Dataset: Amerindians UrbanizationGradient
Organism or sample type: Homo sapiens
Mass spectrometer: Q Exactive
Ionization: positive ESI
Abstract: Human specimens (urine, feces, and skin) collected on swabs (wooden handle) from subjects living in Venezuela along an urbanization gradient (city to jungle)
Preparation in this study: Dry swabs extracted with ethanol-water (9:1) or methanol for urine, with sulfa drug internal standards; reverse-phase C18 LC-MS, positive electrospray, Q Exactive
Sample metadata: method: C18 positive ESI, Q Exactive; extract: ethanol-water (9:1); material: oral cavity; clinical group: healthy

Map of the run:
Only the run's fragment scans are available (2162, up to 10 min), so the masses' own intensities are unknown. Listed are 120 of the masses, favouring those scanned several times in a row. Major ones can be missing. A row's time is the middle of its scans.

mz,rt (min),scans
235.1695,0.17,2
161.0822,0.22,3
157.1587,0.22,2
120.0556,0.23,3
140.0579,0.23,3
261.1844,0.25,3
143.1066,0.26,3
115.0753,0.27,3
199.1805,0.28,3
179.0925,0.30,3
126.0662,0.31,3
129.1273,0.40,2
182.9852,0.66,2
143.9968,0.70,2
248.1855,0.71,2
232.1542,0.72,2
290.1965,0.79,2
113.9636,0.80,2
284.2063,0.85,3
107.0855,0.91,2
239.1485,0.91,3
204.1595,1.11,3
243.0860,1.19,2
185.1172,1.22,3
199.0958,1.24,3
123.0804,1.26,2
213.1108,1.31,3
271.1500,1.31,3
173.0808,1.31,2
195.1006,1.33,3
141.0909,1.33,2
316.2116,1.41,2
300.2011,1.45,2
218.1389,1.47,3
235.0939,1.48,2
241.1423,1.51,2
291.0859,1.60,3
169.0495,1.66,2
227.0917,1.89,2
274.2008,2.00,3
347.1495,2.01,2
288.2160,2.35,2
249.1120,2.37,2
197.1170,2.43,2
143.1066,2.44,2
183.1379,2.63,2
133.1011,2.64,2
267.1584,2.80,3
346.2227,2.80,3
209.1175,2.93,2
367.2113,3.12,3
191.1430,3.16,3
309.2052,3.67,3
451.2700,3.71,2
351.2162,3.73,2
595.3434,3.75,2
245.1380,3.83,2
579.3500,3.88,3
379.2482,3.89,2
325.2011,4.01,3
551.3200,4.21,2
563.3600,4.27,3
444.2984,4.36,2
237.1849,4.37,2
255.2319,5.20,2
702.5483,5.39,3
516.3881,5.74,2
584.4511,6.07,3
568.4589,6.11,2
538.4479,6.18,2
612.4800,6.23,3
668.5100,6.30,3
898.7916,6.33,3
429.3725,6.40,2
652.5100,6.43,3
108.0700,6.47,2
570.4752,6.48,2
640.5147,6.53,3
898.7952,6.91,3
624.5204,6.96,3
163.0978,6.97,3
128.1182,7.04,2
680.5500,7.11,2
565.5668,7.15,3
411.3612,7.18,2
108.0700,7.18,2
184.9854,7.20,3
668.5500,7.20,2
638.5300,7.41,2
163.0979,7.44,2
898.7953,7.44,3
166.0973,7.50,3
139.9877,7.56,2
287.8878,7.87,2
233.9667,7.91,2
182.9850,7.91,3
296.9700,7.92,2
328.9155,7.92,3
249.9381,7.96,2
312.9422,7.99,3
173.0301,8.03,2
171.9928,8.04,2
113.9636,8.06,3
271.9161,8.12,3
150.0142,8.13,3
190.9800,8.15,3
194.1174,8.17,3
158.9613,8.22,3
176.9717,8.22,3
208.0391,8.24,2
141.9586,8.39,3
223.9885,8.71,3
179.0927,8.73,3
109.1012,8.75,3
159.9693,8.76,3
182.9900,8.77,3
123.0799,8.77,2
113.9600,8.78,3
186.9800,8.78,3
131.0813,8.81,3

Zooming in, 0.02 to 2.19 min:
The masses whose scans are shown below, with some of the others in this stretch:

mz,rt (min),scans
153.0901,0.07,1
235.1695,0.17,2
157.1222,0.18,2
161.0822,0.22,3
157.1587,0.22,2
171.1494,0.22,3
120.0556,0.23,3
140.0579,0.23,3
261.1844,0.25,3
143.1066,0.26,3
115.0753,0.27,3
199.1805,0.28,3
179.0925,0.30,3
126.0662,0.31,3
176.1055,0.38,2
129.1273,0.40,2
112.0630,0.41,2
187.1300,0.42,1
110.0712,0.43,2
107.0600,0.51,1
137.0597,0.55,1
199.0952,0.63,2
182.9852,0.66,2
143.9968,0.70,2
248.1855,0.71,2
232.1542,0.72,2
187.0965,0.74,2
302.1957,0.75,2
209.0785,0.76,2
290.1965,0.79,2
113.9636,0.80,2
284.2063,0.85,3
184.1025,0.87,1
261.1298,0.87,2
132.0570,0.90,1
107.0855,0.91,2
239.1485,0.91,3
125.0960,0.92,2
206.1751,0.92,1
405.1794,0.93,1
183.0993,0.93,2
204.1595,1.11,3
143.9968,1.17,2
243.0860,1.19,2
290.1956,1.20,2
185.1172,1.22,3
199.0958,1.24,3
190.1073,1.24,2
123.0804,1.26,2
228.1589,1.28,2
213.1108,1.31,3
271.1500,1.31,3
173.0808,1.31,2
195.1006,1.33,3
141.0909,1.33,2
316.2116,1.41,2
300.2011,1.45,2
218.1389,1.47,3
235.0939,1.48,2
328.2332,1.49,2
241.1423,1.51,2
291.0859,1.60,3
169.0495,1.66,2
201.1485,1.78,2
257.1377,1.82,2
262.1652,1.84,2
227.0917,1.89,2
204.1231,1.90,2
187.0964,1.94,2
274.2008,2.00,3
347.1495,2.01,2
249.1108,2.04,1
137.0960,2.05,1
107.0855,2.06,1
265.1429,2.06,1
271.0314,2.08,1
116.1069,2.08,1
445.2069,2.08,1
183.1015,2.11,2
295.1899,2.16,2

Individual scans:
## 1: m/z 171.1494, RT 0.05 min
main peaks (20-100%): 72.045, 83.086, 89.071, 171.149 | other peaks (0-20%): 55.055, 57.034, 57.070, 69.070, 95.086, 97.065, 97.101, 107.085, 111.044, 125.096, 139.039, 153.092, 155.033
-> C9H19N2O+; most likely C9H18N2O as [M+H]+. No structure assigned. Confidence 0.89.
Fragment ions:
55.055: C4H7+
57.070: C4H9+
69.070: C5H9+
72.045: C3H6NO+ loss of C6H13N
83.086: C6H11+ loss of C3H8N2O
89.071: C3H9N2O+ loss of C6H10
95.086: C7H11+ loss of C2H8N2O
97.101: C7H13+ loss of C2H6N2O
107.085: C8H11+
171.149: C9H19N2O+ precursor
Chance of each structure for C9H18N2O [M+H]+:
3-Cyclohexyl-1,1-dimethylurea, CN(C)C(=O)NC1CCCCC1: 31%
other: 69%

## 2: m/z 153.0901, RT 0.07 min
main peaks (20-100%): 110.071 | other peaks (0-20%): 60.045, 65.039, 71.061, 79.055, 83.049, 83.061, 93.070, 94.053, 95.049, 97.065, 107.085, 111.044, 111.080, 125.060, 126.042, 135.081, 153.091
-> C9H13O2+; most likely C9H12O2 as [M+H]+. No structure assigned.

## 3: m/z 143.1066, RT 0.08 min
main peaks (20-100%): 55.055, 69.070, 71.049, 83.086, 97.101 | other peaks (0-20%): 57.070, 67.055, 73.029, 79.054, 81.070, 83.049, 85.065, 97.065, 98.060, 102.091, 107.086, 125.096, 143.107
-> C8H15O2+; most likely C8H14O2 as [M+H]+. No structure assigned. Confidence 0.81.
Fragment ions:
55.055: C4H7+ loss of C4H8O2
57.070: C4H9+ loss of C4H6O2
67.055: C5H7+ loss of C3H8O2
69.070: C5H9+ loss of C3H6O2
71.049: C4H7O+ loss of C4H8O
73.029: C3H5O2+ loss of C5H10
79.054: C6H7+
81.070: C6H9+ loss of C2H6O2
83.049: C5H7O+ loss of C3H8O
83.086: C6H11+ loss of C2H4O2
85.065: C5H9O+ loss of C3H6O
97.065: C6H9O+ loss of C2H6O
97.101: C7H13+ loss of CH2O2
107.086: C8H11+ loss of 2 H2O
143.107: C8H15O2+ precursor
Chance of each structure for C8H14O2 [M+H]+:
CCCC1CCCC(=O)O1: 10%
other: 90%

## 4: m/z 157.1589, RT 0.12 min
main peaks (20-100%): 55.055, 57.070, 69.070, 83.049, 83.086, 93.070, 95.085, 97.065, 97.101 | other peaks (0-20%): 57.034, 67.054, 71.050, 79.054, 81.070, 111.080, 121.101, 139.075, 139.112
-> C10H21O+; most likely C10H20O as [M+H]+. No structure assigned. Confidence 1.00.
Fragment ions:
55.055: C4H7+
57.034: C3H5O+
57.070: C4H9+
67.054: C5H7+
69.070: C5H9+ loss of C5H12O
71.050: C4H7O+ loss of C6H14
81.070: C6H9+
83.086: C6H11+ loss of C4H10O
95.085: C7H11+
97.101: C7H13+ loss of C3H8O

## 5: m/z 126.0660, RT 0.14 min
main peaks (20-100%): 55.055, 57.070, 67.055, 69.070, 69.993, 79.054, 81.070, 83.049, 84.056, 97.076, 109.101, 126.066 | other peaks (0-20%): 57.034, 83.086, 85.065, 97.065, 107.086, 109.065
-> Composition C5H8N3O+; not identified further. This scan alone may not settle the call.

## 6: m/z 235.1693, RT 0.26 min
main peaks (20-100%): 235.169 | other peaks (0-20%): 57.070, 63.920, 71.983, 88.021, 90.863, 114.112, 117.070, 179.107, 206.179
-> Tentatively 3,5-Ditert-butyl-4-hydroxybenzaldehyde, CC(C)(C)c1cc(C=O)cc(C(C)(C)C)c1O (C15H22O2, [M+H]+). Confidence 0.61.
Fragment ions:
57.070: C4H9+
117.070: C9H9+
179.107: C11H15O2+ loss of C4H8
235.169: C15H23O2+ precursor
Chance of each structure for C15H22O2 [M+H]+:
3,5-Ditert-butyl-4-hydroxybenzaldehyde, CC(C)(C)c1cc(C=O)cc(C(C)(C)C)c1O: 61%
3,5-Di-tert-butylsalicylaldehyde, CC(C)(C)c1cc(C=O)c(O)c(C(C)(C)C)c1: 11%
other: 28%

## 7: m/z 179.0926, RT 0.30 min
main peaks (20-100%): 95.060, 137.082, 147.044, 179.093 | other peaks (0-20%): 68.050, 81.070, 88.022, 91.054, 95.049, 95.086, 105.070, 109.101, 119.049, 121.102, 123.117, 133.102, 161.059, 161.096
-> C8H11N4O+; most likely C8H10N4O as [M+H]+. No structure assigned. This scan alone may not settle the call. Confidence 0.77.
Fragment ions:
68.050: C4H6N+
81.070: C6H9+ loss of C2H2N4O
95.049: C6H7O+ loss of C2H4N4
95.060: C5H7N2+ loss of C3H4N2O
137.082: C6H9N4+ loss of C2H2O
179.093: C8H11N4O+ precursor

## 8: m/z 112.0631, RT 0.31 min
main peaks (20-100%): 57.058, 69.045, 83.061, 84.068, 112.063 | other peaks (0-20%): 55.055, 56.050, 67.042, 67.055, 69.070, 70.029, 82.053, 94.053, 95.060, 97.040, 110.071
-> Losses from the precursor: CO to 84.068. Low-mass fragments fit 97.040 C4H5N2O+, 95.060 C5H7N2+, 83.061 C4H7N2+, 69.045 C3H5N2+, 67.055 C5H7+, 56.050 C3H6N+, 55.055 C4H7+. Formula: undetermined. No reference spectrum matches.

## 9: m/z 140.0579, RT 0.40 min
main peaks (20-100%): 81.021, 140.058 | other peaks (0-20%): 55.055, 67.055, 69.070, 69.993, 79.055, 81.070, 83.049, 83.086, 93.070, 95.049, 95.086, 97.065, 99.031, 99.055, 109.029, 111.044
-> Low-mass fragments fit 109.029 C6H5O2+, 99.055 C4H7N2O+, 95.049 C6H7O+, 83.049 C5H7O+, 67.055 C5H7+. Formula: undetermined. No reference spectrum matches.

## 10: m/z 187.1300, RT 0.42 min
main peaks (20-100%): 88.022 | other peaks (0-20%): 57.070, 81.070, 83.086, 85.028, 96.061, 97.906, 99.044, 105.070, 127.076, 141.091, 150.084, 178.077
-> Likely inorganic or metal-containing ion. This scan alone may not settle the call. Confidence 0.78.

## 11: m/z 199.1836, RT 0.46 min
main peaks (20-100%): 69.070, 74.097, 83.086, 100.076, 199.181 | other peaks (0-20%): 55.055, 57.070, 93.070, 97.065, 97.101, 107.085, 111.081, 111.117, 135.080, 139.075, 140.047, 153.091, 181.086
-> Formula: undetermined. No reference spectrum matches.

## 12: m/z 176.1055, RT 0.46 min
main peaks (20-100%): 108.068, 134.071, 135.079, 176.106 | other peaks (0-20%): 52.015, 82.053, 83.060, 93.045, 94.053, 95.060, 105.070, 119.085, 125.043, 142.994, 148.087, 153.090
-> Ion formula probably C9H15NNaO+. Another ion of the same compound would help confirm this. Confidence 0.57.
Fragment ions:
105.070: C8H9+
119.085: C9H11+
176.106: C9H15NNaO+ precursor

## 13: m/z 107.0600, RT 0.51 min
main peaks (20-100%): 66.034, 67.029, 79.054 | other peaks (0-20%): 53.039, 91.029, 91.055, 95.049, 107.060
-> Composition C6H7N2+; not identified further. Confidence 1.00.
Fragment ions:
66.034: C4H4N+ loss of C2H3N
67.029: C3H3N2+ loss of C3H4
91.029: C5H3N2+ loss of CH4
107.060: C6H7N2+ precursor

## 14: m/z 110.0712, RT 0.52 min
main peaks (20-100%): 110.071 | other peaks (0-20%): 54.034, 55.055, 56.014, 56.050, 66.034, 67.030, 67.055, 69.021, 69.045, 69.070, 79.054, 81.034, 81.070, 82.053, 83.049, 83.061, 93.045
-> C5H8N3+; most likely C5H7N3 as [M+H]+. No structure assigned.

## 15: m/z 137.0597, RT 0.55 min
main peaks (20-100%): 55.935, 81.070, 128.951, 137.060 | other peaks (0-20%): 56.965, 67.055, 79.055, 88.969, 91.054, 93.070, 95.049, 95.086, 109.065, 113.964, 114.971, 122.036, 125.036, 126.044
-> Ion formula probably C8H9O2+.

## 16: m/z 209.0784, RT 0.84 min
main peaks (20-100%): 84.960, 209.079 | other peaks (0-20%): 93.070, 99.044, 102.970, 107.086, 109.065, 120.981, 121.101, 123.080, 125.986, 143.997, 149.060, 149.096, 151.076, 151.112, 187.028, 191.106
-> Composition C9H14NaO4+; not identified further. Another ion of the same compound would help confirm this.

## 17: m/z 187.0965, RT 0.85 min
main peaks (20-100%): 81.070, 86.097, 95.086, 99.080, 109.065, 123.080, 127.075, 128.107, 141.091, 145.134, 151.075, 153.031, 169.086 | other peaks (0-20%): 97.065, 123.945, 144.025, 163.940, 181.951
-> Losses from the precursor: H2O to 169.086, 2 H2O to 151.075, CH2O2 to 141.091, C2H4O2 to 127.075. Low-mass fragments fit 109.065 C7H9O+, 99.080 C6H11O+, 97.065 C6H9O+, 95.086 C7H11+, 81.070 C6H9+. Formula: undetermined. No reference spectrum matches.

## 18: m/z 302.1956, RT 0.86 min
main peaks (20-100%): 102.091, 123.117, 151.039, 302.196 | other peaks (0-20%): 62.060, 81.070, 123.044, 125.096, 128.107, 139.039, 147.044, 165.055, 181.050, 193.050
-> Tentatively CC1(C)CC(OC(=O)CCC(=O)O)CC(C)(C)N1CCO (C15H27NO5, [M+H]+). Confidence 0.70.
Fragment ions:
62.060: C2H8NO+
81.070: C6H9+
102.091: C5H12NO+
123.044: C7H7O2+
123.117: C9H15+
139.039: C7H7O3+
147.044: C9H7O2+
151.039: C8H7O3+
165.055: C9H9O3+
302.196: C15H28NO5+ precursor
Chance of each structure for C15H27NO5 [M+H]+:
CC1(C)CC(OC(=O)CCC(=O)O)CC(C)(C)N1CCO: 70%
other: 30%

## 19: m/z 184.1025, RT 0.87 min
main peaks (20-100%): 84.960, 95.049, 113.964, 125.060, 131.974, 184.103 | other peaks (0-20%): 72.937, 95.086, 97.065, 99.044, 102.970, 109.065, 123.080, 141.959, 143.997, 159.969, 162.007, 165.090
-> Ion formula probably C6H11N6O+. What was isolated is the M+1 isotope of that ion.

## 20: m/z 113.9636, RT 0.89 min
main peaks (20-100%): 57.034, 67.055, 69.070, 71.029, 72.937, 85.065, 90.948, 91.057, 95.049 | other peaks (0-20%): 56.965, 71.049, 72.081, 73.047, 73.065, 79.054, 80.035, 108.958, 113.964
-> Reads as iron adduct ion (FeC2H4NO+). This scan alone may not settle the call. Confidence 0.94.

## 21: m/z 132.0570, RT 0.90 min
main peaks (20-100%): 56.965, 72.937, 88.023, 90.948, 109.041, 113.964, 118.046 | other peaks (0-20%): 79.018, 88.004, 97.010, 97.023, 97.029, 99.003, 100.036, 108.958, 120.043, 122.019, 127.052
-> Low-mass fragments fit 79.018 C5H3O+. Formula: undetermined. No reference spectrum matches.

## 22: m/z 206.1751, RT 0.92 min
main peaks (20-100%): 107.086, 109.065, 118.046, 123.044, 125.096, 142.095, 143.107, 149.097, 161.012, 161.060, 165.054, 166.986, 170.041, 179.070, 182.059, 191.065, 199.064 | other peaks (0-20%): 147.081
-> Composition C10H24NO3+; not identified further. Some main peaks are unassigned, so the spectrum may be mixed.

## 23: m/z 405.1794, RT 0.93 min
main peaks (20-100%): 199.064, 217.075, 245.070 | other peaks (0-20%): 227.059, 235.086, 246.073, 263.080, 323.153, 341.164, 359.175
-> Tentative formulas, best first: C16H29N4O6S+ 0.16. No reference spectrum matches.

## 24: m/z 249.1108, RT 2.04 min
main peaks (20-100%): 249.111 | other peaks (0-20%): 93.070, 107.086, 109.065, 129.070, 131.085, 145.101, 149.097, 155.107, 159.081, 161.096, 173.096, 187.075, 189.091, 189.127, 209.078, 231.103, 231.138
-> Composition C14H17O4+; not identified further. Confidence 1.00.
Fragment ions:
93.070: C7H9+
107.086: C8H11+
109.065: C7H9O+
129.070: C10H9+
131.085: C10H11+
145.101: C11H13+
149.097: C10H13O+
159.081: C11H11O+ loss of C3H6O3
161.096: C11H13O+ loss of C3H4O3
173.096: C12H13O+ loss of C2H4O3
187.075: C12H11O2+ loss of C2H6O2
189.091: C12H13O2+ loss of C2H4O2
231.103: C14H15O3+ loss of H2O
249.111: C14H17O4+ precursor

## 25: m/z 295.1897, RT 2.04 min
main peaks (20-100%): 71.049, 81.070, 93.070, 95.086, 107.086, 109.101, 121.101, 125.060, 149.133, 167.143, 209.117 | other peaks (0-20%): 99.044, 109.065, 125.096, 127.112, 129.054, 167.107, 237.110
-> C17H27O4+; most likely C17H26O4 as [M+H]+. No structure assigned. Confidence 0.74.
Fragment ions:
71.049: C4H7O+
81.070: C6H9+
93.070: C7H9+
95.086: C7H11+
99.044: C5H7O2+
107.086: C8H11+
109.065: C7H9O+
109.101: C8H13+
125.060: C7H9O2+
127.112: C8H15O+
129.054: C6H9O3+
149.133: C11H17+
167.107: C10H15O2+
167.143: C11H19O+
209.117: C12H17O3+ loss of C5H10O

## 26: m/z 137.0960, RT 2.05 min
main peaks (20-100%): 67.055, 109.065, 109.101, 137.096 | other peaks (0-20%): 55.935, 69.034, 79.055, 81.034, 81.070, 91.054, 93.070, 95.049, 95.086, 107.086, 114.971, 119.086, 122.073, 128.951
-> Composition C9H13O+; not identified further. Confidence 1.00.
Fragment ions:
67.055: C5H7+ loss of C4H6O
69.034: C4H5O+ loss of C5H8
79.055: C6H7+ loss of C3H6O
81.034: C5H5O+ loss of C4H8
81.070: C6H9+ loss of C3H4O
91.054: C7H7+ loss of C2H6O
93.070: C7H9+ loss of C2H4O
95.049: C6H7O+ loss of C3H6
95.086: C7H11+ loss of C2H2O
107.086: C8H11+ loss of CH2O
109.065: C7H9O+ loss of C2H4
109.101: C8H13+ loss of CO
119.086: C9H11+ loss of H2O
122.073: C8H10O+•
137.096: C9H13O+ precursor

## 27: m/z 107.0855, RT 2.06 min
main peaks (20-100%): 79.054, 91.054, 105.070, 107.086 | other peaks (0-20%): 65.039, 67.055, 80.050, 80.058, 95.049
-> Composition C8H11+; not identified further. Confidence 1.00.
Fragment ions:
65.039: C5H5+ loss of C3H6
67.055: C5H7+ loss of C3H4
79.054: C6H7+ loss of C2H4
91.054: C7H7+ loss of CH4
107.086: C8H11+ precursor

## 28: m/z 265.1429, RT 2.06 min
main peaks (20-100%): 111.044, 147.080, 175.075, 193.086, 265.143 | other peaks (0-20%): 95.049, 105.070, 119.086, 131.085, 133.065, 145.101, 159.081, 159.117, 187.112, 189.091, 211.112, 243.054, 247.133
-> Composition C15H21O4+; not identified further. Confidence 1.00.
Fragment ions:
95.049: C6H7O+
105.070: C8H9+
111.044: C6H7O2+
119.086: C9H11+
131.085: C10H11+
133.065: C9H9O+
145.101: C11H13+
147.080: C10H11O+
159.081: C11H11O+
159.117: C12H15+
175.075: C11H11O2+ loss of C4H10O2
187.112: C13H15O+ loss of C2H6O3
189.091: C12H13O2+ loss of C3H8O2
193.086: C11H13O3+ loss of C4H8O
211.112: C15H15O+ loss of 3 H2O
247.133: C15H19O3+ loss of H2O
265.143: C15H21O4+ precursor

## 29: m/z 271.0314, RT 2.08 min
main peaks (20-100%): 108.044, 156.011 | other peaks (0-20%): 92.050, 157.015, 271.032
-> C9H10N4O2S2, seen as [M+H]+. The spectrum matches sulfamethizole, c1(NS(=O)(=O)c2ccc(N)cc2)nnc(C)s1 (MSI level 2).
Fragment ions:
92.050: C6H6N+ (*c1ccc(N)cc1)
108.044: C6H6NO+
156.011: C6H6NO2S+ (*S(=O)(=O)c1ccc(N)cc1)
271.032: C9H11N4O2S2+ precursor

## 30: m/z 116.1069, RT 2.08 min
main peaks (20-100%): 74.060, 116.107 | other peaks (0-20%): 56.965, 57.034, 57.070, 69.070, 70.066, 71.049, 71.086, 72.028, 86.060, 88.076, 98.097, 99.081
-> Composition C6H14NO+; not identified further. Confidence 1.00.
Fragment ions:
57.034: C3H5O+ loss of C3H9N
57.070: C4H9+ loss of C2H5NO
69.070: C5H9+ loss of CH5NO
70.066: C4H8N+ loss of C2H6O
71.049: C4H7O+ loss of C2H7N
71.086: C5H11+ loss of CH3NO
74.060: C3H8NO+ loss of C3H6
86.060: C4H8NO+ loss of C2H6
88.076: C4H10NO+ loss of C2H4
99.081: C6H11O+ loss of NH3
116.107: C6H14NO+ precursor

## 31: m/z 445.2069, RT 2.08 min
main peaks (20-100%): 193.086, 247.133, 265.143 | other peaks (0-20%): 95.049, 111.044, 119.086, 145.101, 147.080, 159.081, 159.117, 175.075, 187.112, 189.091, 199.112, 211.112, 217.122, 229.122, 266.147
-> [M+H]+ of C21H32O10; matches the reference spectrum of CC(C=CC1(O)C2(C)COC1(C)CC(OC1OC(CO)C(O)C(O)C1O)C2)=CC(=O)O. Regioisomers cannot be ruled out by MS2.
Fragment ions:
95.049: C6H7O+
111.044: C6H7O2+
119.086: C9H11+
145.101: C11H13+
147.080: C10H11O+
159.081: C11H11O+
159.117: C12H15+
175.075: C11H11O2+
187.112: C13H15O+
189.091: C12H13O2+
193.086: C11H13O3+
199.112: C14H15O+
211.112: C15H15O+
217.122: C14H17O2+
229.122: C15H17O2+
247.133: C15H19O3+
265.143: C15H21O4+

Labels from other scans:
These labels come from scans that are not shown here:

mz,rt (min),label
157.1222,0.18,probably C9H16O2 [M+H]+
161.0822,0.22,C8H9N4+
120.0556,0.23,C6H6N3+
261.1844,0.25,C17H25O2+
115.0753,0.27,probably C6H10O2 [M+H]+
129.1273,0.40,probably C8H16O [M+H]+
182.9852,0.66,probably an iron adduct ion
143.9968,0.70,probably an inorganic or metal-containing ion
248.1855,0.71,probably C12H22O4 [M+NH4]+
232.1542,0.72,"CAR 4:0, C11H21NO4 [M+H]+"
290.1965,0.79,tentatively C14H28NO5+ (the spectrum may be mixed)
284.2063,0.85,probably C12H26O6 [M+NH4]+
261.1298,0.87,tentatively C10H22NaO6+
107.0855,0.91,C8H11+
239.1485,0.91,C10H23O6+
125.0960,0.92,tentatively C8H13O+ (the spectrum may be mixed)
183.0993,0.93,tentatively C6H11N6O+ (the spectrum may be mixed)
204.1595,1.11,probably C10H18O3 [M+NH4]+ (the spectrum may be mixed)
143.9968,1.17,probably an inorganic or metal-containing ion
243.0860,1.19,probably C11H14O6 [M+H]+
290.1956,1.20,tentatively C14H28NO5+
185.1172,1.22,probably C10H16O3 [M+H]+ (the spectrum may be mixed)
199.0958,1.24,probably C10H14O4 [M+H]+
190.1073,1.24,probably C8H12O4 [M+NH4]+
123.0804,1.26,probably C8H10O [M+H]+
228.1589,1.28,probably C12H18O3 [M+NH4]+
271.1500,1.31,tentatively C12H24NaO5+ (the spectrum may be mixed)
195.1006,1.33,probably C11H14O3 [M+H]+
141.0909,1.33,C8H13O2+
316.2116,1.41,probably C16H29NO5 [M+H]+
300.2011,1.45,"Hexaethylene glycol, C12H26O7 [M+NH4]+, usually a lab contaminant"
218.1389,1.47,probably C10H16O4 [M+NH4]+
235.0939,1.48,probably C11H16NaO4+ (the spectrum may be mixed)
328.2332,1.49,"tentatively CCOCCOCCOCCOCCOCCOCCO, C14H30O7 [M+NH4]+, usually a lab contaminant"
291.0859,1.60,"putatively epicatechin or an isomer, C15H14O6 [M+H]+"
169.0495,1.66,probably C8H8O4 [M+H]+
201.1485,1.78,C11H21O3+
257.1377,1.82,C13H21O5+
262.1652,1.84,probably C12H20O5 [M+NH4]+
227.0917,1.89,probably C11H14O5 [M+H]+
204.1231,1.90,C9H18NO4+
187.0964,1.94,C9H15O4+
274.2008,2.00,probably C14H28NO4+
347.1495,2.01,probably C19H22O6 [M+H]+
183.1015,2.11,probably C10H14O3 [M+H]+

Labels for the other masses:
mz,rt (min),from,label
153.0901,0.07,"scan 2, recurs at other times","probably C9H12O2 [M+H]+ (perhaps background, or a peak's tail)"
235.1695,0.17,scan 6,"tentatively 3,5-Ditert-butyl-4-hydroxybenzaldehyde, C15H22O2 [M+H]+, usually a lab contaminant"
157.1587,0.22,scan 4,probably C10H20O [M+H]+
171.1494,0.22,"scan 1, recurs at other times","probably C9H18N2O [M+H]+ (perhaps background, or a peak's tail)"
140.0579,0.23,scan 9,unassigned
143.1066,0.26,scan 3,probably C8H14O2 [M+H]+
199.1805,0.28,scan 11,unassigned
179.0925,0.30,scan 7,probably C8H10N4O [M+H]+
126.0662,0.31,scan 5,probably C5H8N3O+
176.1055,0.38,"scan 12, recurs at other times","tentatively C9H15NNaO+ (perhaps background, or a peak's tail)"
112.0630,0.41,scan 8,unassigned
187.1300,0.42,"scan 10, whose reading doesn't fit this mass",unassigned
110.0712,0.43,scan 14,probably C5H7N3 [M+H]+
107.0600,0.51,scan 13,C6H7N2+
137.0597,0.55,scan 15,tentatively C8H9O2+
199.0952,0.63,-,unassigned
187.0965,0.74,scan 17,unassigned
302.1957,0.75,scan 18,"tentatively CC1(C)CC(OC(=O)CCC(=O)O)CC(C)(C)N1CCO, C15H27NO5 [M+H]+, usually a lab contaminant"
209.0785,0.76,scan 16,probably C9H14NaO4+
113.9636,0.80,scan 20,probably an iron adduct ion
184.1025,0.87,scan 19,perhaps an isotope peak of C6H11N6O+
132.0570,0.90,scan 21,unassigned
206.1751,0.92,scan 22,probably C10H24NO3+ (the spectrum may be mixed)
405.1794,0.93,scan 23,unassigned
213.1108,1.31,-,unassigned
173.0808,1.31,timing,probably [M+H]+ of the molecule that gives 190.1073 (C8H12O4)
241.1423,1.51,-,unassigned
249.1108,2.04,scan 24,C14H17O4+
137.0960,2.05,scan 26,C9H13O+
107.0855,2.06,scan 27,C8H11+
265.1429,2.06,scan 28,C15H21O4+
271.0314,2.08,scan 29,"putatively sulfamethizole, C9H10N4O2S2 [M+H]+, often an added standard"
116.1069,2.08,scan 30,C6H14NO+
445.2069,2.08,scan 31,"putatively CC(C=CC1(O)C2(C)COC1(C)CC(OC1OC(CO)C(O)C(O)C1O)C2)=CC(=O)O or an isomer, C21H32O10 [M+H]+"
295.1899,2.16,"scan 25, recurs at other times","probably C17H26O4 [M+H]+ (perhaps background, or a peak's tail)"

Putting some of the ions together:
- At 1.24 min, 2 masses probably come from one molecule, C8H12O4: 190.1073 [M+NH4]+ and 173.0808 [M+H]+.